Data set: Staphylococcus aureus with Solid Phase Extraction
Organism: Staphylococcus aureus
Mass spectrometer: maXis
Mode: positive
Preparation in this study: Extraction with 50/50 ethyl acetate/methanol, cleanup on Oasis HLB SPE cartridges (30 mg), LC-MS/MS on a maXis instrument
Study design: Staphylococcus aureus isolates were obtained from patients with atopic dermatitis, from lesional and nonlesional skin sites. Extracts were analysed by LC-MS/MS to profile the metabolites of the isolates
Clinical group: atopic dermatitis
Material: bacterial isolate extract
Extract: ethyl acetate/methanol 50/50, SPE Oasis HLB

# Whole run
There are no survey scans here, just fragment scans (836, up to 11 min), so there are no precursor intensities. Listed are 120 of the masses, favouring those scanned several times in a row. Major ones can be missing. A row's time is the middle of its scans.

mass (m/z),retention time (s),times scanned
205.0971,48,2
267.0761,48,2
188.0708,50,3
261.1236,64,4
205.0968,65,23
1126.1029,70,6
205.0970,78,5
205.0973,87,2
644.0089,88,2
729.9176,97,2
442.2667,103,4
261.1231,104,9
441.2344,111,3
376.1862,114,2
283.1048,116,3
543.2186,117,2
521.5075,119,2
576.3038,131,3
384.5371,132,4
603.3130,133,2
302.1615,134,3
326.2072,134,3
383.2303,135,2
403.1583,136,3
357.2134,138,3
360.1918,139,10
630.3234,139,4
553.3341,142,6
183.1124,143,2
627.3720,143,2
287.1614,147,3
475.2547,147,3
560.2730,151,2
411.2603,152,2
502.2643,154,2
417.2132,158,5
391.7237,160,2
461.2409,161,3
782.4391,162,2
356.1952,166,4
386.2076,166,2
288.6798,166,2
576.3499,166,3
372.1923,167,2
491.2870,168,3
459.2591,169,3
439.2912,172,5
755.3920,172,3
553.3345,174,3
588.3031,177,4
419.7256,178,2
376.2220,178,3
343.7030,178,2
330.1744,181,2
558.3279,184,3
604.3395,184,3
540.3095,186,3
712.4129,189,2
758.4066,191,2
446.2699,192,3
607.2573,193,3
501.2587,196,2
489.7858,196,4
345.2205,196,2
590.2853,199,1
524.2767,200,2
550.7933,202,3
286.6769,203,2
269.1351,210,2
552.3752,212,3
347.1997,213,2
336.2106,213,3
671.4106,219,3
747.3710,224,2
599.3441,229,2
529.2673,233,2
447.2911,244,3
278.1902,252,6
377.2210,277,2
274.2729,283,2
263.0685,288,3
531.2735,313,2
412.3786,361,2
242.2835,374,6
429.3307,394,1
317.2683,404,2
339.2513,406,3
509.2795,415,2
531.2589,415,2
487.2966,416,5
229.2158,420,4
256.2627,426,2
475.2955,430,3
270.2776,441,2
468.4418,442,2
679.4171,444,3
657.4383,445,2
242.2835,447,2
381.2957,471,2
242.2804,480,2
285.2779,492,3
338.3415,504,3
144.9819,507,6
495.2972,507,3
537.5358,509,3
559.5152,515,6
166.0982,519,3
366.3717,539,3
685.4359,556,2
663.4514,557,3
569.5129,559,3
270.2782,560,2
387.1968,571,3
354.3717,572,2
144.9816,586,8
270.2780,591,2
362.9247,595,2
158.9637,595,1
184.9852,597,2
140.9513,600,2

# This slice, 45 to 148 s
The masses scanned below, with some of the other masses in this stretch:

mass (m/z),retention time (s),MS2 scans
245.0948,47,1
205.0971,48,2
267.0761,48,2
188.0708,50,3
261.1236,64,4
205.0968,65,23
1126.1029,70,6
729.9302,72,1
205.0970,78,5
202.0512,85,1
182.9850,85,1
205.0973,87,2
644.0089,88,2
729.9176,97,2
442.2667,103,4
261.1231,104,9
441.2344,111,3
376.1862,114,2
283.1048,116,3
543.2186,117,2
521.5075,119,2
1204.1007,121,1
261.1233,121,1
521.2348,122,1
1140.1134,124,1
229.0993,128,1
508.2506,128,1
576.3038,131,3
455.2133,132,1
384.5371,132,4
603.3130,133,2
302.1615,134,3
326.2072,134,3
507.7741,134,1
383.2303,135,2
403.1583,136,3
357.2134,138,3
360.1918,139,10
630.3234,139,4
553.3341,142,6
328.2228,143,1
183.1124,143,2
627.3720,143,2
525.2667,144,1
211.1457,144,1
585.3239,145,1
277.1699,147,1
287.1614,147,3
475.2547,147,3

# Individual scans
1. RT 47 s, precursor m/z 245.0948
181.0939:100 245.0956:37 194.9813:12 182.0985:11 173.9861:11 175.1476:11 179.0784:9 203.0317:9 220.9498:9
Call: Ion formula C10H17N2O3S+; adduct and structure open. This scan alone may not settle the call. Some main peaks are unassigned, so the spectrum may be mixed.

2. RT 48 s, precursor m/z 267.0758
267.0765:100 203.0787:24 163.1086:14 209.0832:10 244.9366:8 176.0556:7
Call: [M+Na]+ of C10H16N2O3S; a weak lead is Cyclo(L-Pro-OMet), C[S+]([O-])CCC1NC(=O)C2CCCN2C1=O or something close to it. Class: Carboxylic acids and derivatives. This ion alone may not settle the call.

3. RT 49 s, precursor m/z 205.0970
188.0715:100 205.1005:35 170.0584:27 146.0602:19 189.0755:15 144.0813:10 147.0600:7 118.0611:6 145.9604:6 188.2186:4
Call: Neutral losses: NH3 to 188.0715, H2O + NH3 to 170.0584. Assigned ions: 188.0715 C11H10NO2+, 170.0584 C11H8NO+. [M+H]+ of C11H12N2O2, probably Tryptophan, NC(Cc1c[nH]c2ccccc12)C(=O)O. Class: Indoles and derivatives.
Candidates for C11H12N2O2 [M+H]+, with the chance of each: Tryptophan, NC(Cc1c[nH]c2ccccc12)C(=O)O 82%; not listed 18%

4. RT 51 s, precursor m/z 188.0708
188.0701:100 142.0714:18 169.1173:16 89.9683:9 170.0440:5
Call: Elutes with scan 3, and together they fit one molecule, C11H12N2O2, as [M+H]+ there and [M+H-NH3]+ here. That would make the ion C11H10NO2+.

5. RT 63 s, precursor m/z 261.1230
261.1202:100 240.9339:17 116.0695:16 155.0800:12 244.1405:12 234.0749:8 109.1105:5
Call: Best ion formula, uncertain: C14H17N2O3+. This scan alone may not settle the call.

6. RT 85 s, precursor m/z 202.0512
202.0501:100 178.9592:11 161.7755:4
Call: Best ion formula, uncertain: C11H8NO3+. May be an in-source fragment.

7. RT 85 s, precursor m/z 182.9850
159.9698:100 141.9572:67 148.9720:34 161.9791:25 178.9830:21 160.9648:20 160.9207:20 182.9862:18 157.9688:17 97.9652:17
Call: Likely inorganic or metal-containing ion. This scan alone may not settle the call.

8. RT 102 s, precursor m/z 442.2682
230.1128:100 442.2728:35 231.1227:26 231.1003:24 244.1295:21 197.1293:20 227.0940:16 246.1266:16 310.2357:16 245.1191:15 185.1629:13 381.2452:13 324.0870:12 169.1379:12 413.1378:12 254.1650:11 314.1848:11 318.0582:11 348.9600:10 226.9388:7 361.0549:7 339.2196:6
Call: Likely formula C20H35N5O6 ([M+H]+, ion C20H36N5O6+). This scan alone may not settle the call.

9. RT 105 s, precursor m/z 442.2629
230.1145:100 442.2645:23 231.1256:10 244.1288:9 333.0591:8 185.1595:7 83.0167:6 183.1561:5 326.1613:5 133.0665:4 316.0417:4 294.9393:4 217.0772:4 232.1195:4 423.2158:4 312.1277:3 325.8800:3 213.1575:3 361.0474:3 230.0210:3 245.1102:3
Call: Likely formula C20H35N5O6 ([M+H]+, ion C20H36N5O6+). This scan alone may not settle the call.
Candidates for C20H35N5O6 [M+H]+, with the chance of each: CCC(C)C(N)C(=O)NC(C(=O)N1CCCC1C(=O)NC(CC(N)=O)C(=O)O)C(C)C (in silico) 8%; CC(C)CC(N)C(=O)NC(C(=O)N1CCCC1C(=O)NC(CC(N)=O)C(=O)O)C(C)C (in silico) 4%; not listed 88%

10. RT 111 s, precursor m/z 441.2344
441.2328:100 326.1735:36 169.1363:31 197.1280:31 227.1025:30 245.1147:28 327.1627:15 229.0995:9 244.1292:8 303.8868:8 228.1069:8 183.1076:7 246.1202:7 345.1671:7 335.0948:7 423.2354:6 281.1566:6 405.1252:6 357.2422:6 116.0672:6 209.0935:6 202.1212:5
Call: Likely formula C20H32N4O7 ([M+H]+, ion C20H33N4O7+). This scan alone may not settle the call.

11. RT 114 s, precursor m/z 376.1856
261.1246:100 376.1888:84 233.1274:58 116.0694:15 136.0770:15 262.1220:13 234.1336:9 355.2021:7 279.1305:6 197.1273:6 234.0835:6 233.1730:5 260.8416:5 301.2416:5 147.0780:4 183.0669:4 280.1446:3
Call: Peaks explained: 262.1220 C18H16NO+, 233.1274 C13H17N2O2+, 116.0694 C5H10NO2+. Likely Pro-Tyr-Pro, O=C(NC(Cc1ccc(O)cc1)C(=O)N1CCCC1C(=O)O)C1CCCN1 or a close isomer (C19H25N3O5, [M+H]+).

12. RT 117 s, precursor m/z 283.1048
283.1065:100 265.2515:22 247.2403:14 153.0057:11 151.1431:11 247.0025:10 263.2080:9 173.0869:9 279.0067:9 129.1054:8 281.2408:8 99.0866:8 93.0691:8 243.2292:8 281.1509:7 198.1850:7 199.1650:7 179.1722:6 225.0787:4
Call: Ion formula C14H16N2NaO3+; adduct and structure open. This ion alone may not settle the call.

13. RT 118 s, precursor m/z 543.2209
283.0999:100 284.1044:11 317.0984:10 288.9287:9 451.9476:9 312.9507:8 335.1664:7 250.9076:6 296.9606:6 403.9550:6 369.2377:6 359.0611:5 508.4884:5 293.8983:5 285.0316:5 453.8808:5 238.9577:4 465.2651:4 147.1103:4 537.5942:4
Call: Ion formula C28H32N4NaO6+; adduct and structure open. This scan alone may not settle the call.

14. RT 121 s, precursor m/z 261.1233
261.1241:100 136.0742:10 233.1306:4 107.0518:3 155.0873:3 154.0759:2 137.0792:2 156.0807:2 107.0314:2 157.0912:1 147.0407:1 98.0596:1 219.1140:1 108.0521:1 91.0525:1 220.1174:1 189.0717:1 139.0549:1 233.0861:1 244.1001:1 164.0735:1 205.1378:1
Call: Peaks explained: 156.0807 C11H10N+, 136.0742 C8H10NO+, 98.0596 C5H8NO+. [M+H]+ of C14H16N2O3; a weak lead is cyclo(tyrosyl-prolyl), O=C1NC(Cc2ccc(O)cc2)C(=O)N2CCCC12 or something close to it.

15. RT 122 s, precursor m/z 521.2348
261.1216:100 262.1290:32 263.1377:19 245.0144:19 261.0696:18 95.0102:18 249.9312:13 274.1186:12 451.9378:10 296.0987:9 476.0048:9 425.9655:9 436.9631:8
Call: Ion formula C28H33N4O6+; adduct and structure open. This scan alone may not settle the call.

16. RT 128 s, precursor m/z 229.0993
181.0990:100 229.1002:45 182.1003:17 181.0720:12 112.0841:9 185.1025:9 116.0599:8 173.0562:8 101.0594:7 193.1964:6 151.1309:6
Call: Ion formula C10H17N2O2S+; adduct and structure open. This scan alone may not settle the call.

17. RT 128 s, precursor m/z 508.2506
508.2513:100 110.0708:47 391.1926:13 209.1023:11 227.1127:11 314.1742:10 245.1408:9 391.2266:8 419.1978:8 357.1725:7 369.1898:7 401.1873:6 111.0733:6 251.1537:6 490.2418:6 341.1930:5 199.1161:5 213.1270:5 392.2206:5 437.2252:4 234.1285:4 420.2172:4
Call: Neutral losses: H2O to 490.2418.

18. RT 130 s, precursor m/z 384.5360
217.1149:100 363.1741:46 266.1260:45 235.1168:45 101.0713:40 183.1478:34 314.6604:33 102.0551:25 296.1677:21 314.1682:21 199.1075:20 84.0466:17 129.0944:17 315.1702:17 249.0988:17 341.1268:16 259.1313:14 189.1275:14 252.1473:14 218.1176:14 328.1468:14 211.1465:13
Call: By mass alone: 102.0551 C4H8NO2+, 101.0713 C4H9N2O+.

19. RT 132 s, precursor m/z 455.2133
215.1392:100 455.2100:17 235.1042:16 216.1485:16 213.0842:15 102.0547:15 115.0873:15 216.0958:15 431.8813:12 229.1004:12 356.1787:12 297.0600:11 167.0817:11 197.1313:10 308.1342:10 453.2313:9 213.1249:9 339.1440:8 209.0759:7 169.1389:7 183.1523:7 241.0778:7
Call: Ion formula C20H31N4O8+; adduct and structure open. This scan alone may not settle the call.
Candidates for C20H32N4O9 [M+H-H2O]+, with the chance of each: CC(C)C(NC(=O)C1CCCN1C(=O)C(CCC(=O)O)NC(=O)C(N)CCC(=O)O)C(=O)O (in silico) 17%; not listed 83%

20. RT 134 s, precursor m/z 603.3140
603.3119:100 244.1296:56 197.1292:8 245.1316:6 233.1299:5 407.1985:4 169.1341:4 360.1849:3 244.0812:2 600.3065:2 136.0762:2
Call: Peaks explained: 197.1292 C10H17N2O2+, 169.1341 C9H17N2O+. Likely CC(C)C(N)C(=O)N1CCCC1C(=O)NC(Cc1ccc(O)cc1)C(=O)N1CCCC1C(=O)NC(CCC(N)=O)C(=O)O or a close isomer (C29H42N6O8, [M+H]+). Class: Polypeptides.

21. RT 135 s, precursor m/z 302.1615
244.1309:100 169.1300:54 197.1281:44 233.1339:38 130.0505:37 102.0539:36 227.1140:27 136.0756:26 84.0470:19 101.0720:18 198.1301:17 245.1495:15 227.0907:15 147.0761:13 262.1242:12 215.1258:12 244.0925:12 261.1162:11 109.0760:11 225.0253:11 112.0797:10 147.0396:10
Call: Best ion formula, uncertain: C14H24NO6+. This scan alone may not settle the call.

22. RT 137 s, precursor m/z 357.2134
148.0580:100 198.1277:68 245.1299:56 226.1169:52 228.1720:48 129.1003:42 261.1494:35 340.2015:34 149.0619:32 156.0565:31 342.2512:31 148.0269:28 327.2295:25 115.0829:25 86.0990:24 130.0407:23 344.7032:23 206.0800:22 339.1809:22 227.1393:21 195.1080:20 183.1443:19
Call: Neutral losses: C5H7NO3 to 228.1720. Ion formula C16H29N4O5+; adduct and structure open. This scan alone may not settle the call.

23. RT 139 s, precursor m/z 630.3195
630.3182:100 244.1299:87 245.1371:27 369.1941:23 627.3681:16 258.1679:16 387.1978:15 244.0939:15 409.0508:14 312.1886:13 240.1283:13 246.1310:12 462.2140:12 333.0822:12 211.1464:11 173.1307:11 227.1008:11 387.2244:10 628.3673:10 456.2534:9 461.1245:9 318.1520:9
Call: Best ion formula, uncertain: C30H44N7O8+. This scan alone may not settle the call.
Candidates for C30H43N7O8 [M+H]+, with the chance of each: NCCCCC(NC(=O)C1CCC(=O)N1)C(=O)NC(Cc1ccccc1)C(=O)N1CCCC1C(=O)NC(CCC(N)=O)C(=O)O (in silico) 13%; not listed 87%

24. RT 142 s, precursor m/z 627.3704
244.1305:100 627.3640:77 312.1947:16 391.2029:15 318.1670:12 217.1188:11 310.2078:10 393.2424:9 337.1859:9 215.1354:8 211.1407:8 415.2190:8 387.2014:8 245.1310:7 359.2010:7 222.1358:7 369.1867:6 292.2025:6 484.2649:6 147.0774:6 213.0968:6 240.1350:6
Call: [M+H]+ of C29H50N6O9; a weak lead is CCC(C)C(NC(=O)C1CCCN1C(=O)C(N)C(C)C)C(=O)NC(C(=O)N1CCCC1C(=O)NC(C(=O)O)C(C)O)C(C)O or something close to it. This scan alone may not settle the call.
Candidates for C29H50N6O9 [M+H]+, with the chance of each: CCC(C)C(NC(=O)C1CCCN1C(=O)C(N)C(C)C)C(=O)NC(C(=O)N1CCCC1C(=O)NC(C(=O)O)C(C)O)C(C)O 14%; not listed 86%

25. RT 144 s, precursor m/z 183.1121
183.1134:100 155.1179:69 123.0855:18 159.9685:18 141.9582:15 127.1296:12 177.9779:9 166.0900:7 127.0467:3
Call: Neutral losses: CO to 155.1179. Best ion formula, uncertain: C9H15N2O2+.

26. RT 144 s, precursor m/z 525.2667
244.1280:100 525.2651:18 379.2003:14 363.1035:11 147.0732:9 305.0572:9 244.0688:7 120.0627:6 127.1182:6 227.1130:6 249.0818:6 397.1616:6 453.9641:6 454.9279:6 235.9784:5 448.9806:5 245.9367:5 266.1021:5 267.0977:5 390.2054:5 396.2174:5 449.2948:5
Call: Likely formula C23H36N6O8 ([M+H]+, ion C23H37N6O8+). Class: Polypeptides. This scan alone may not settle the call.

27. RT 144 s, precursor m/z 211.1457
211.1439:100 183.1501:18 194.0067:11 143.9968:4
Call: Neutral losses: CO to 183.1501. Likely formula C11H18N2O2 ([M+H]+, ion C11H19N2O2+). Class: Carboxylic acids and derivatives. This scan alone may not settle the call.
Candidates for C11H18N2O2 [M+H]+, with the chance of each: Cyclo(proline-leucine), CC(C)CC1NC(=O)C2CCCN2C1=O 29%; not listed 71%

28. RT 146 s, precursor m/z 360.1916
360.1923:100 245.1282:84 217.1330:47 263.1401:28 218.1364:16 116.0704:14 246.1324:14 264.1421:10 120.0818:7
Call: Assigned ions: 263.1401 C14H19N2O3+, 245.1282 C14H17N2O2+, 217.1330 C13H17N2O+, 120.0818 C8H10N+, 116.0704 C5H10NO2+. Likely Pro-Phe-Pro, O=C(NC(Cc1ccccc1)C(=O)N1CCCC1C(=O)O)C1CCCN1 or a close isomer (C19H25N3O4, [M+H]+). Class: Polypeptides.

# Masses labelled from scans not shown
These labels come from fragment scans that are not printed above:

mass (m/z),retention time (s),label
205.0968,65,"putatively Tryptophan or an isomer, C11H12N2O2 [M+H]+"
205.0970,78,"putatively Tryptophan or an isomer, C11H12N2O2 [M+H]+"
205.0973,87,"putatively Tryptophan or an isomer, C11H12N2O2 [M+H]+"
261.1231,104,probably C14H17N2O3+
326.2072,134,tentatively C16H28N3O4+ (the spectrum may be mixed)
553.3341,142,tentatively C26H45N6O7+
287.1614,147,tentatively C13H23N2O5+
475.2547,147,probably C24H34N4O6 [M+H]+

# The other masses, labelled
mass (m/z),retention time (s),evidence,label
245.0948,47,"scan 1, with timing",probably [M+H]+ of the molecule that gives 267.0761 (tentatively Cyclo(L-Pro-OMet) or an isomer)
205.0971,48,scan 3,"likely Tryptophan, C11H12N2O2 [M+H]+"
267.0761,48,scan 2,"tentatively Cyclo(L-Pro-OMet) or an isomer, C10H16N2O3S [M+Na]+"
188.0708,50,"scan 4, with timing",probably [M+H-NH3]+ of the molecule that gives 205.0971 (likely Tryptophan)
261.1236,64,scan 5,tentatively C14H17N2O3+
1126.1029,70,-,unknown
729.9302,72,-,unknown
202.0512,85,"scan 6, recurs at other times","tentatively C11H8NO3+ (perhaps background, or a peak's tail)"
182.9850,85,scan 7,probably an inorganic or metal-containing ion
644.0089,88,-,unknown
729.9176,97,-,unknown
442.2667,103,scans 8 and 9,probably C20H35N5O6 [M+H]+
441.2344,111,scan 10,probably C20H32N4O7 [M+H]+
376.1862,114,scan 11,"likely Pro-Tyr-Pro or an isomer, C19H25N3O5 [M+H]+"
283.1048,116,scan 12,probably C14H16N2NaO3+
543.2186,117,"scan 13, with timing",probably [2M+Na]+ of the molecule that gives 261.1233 (tentatively cyclo(tyrosyl-prolyl) or an isomer)
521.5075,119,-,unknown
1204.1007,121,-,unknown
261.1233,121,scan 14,"tentatively cyclo(tyrosyl-prolyl) or an isomer, C14H16N2O3 [M+H]+"
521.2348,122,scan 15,probably C28H33N4O6+
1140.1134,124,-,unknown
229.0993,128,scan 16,probably C10H17N2O2S+
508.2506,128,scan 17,unknown
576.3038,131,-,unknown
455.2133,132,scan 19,probably C20H31N4O8+
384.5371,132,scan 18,unknown
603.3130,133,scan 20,"likely CC(C)C(N)C(=O)N1CCCC1C(=O)NC(Cc1ccc(O)cc1)C(=O)N1CCCC1C(=O)NC(CCC(N)=O)C(=O)O or an isomer, C29H42N6O8 [M+H]+"
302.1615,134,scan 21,tentatively C14H24NO6+
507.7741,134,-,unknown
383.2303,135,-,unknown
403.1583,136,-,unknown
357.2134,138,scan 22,probably C16H29N4O5+
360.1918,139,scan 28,"likely Pro-Phe-Pro or an isomer, C19H25N3O4 [M+H]+"
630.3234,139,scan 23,tentatively C30H44N7O8+
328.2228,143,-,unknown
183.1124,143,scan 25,tentatively C9H15N2O2+
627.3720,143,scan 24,"tentatively CCC(C)C(NC(=O)C1CCCN1C(=O)C(N)C(C)C)C(=O)NC(C(=O)N1CCCC1C(=O)NC(C(=O)O)C(C)O)C(C)O or an isomer, C29H50N6O9 [M+H]+"
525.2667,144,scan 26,probably C23H36N6O8 [M+H]+
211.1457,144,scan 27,probably C11H18N2O2 [M+H]+
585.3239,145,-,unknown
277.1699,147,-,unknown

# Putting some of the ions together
- At 48 s, 2 masses probably come from one molecule, likely Tryptophan (C11H12N2O2): 205.0971 [M+H]+ and 188.0708 [M+H-NH3]+.
- At 48 s, 2 masses probably come from one molecule, tentatively Cyclo(L-Pro-OMet) or an isomer (C10H16N2O3S): 267.0761 [M+Na]+ and 245.0948 [M+H]+.
- At 121 s, 2 masses probably come from one molecule, tentatively cyclo(tyrosyl-prolyl) or an isomer (C14H16N2O3): 261.1233 [M+H]+ and 543.2186 [2M+Na]+.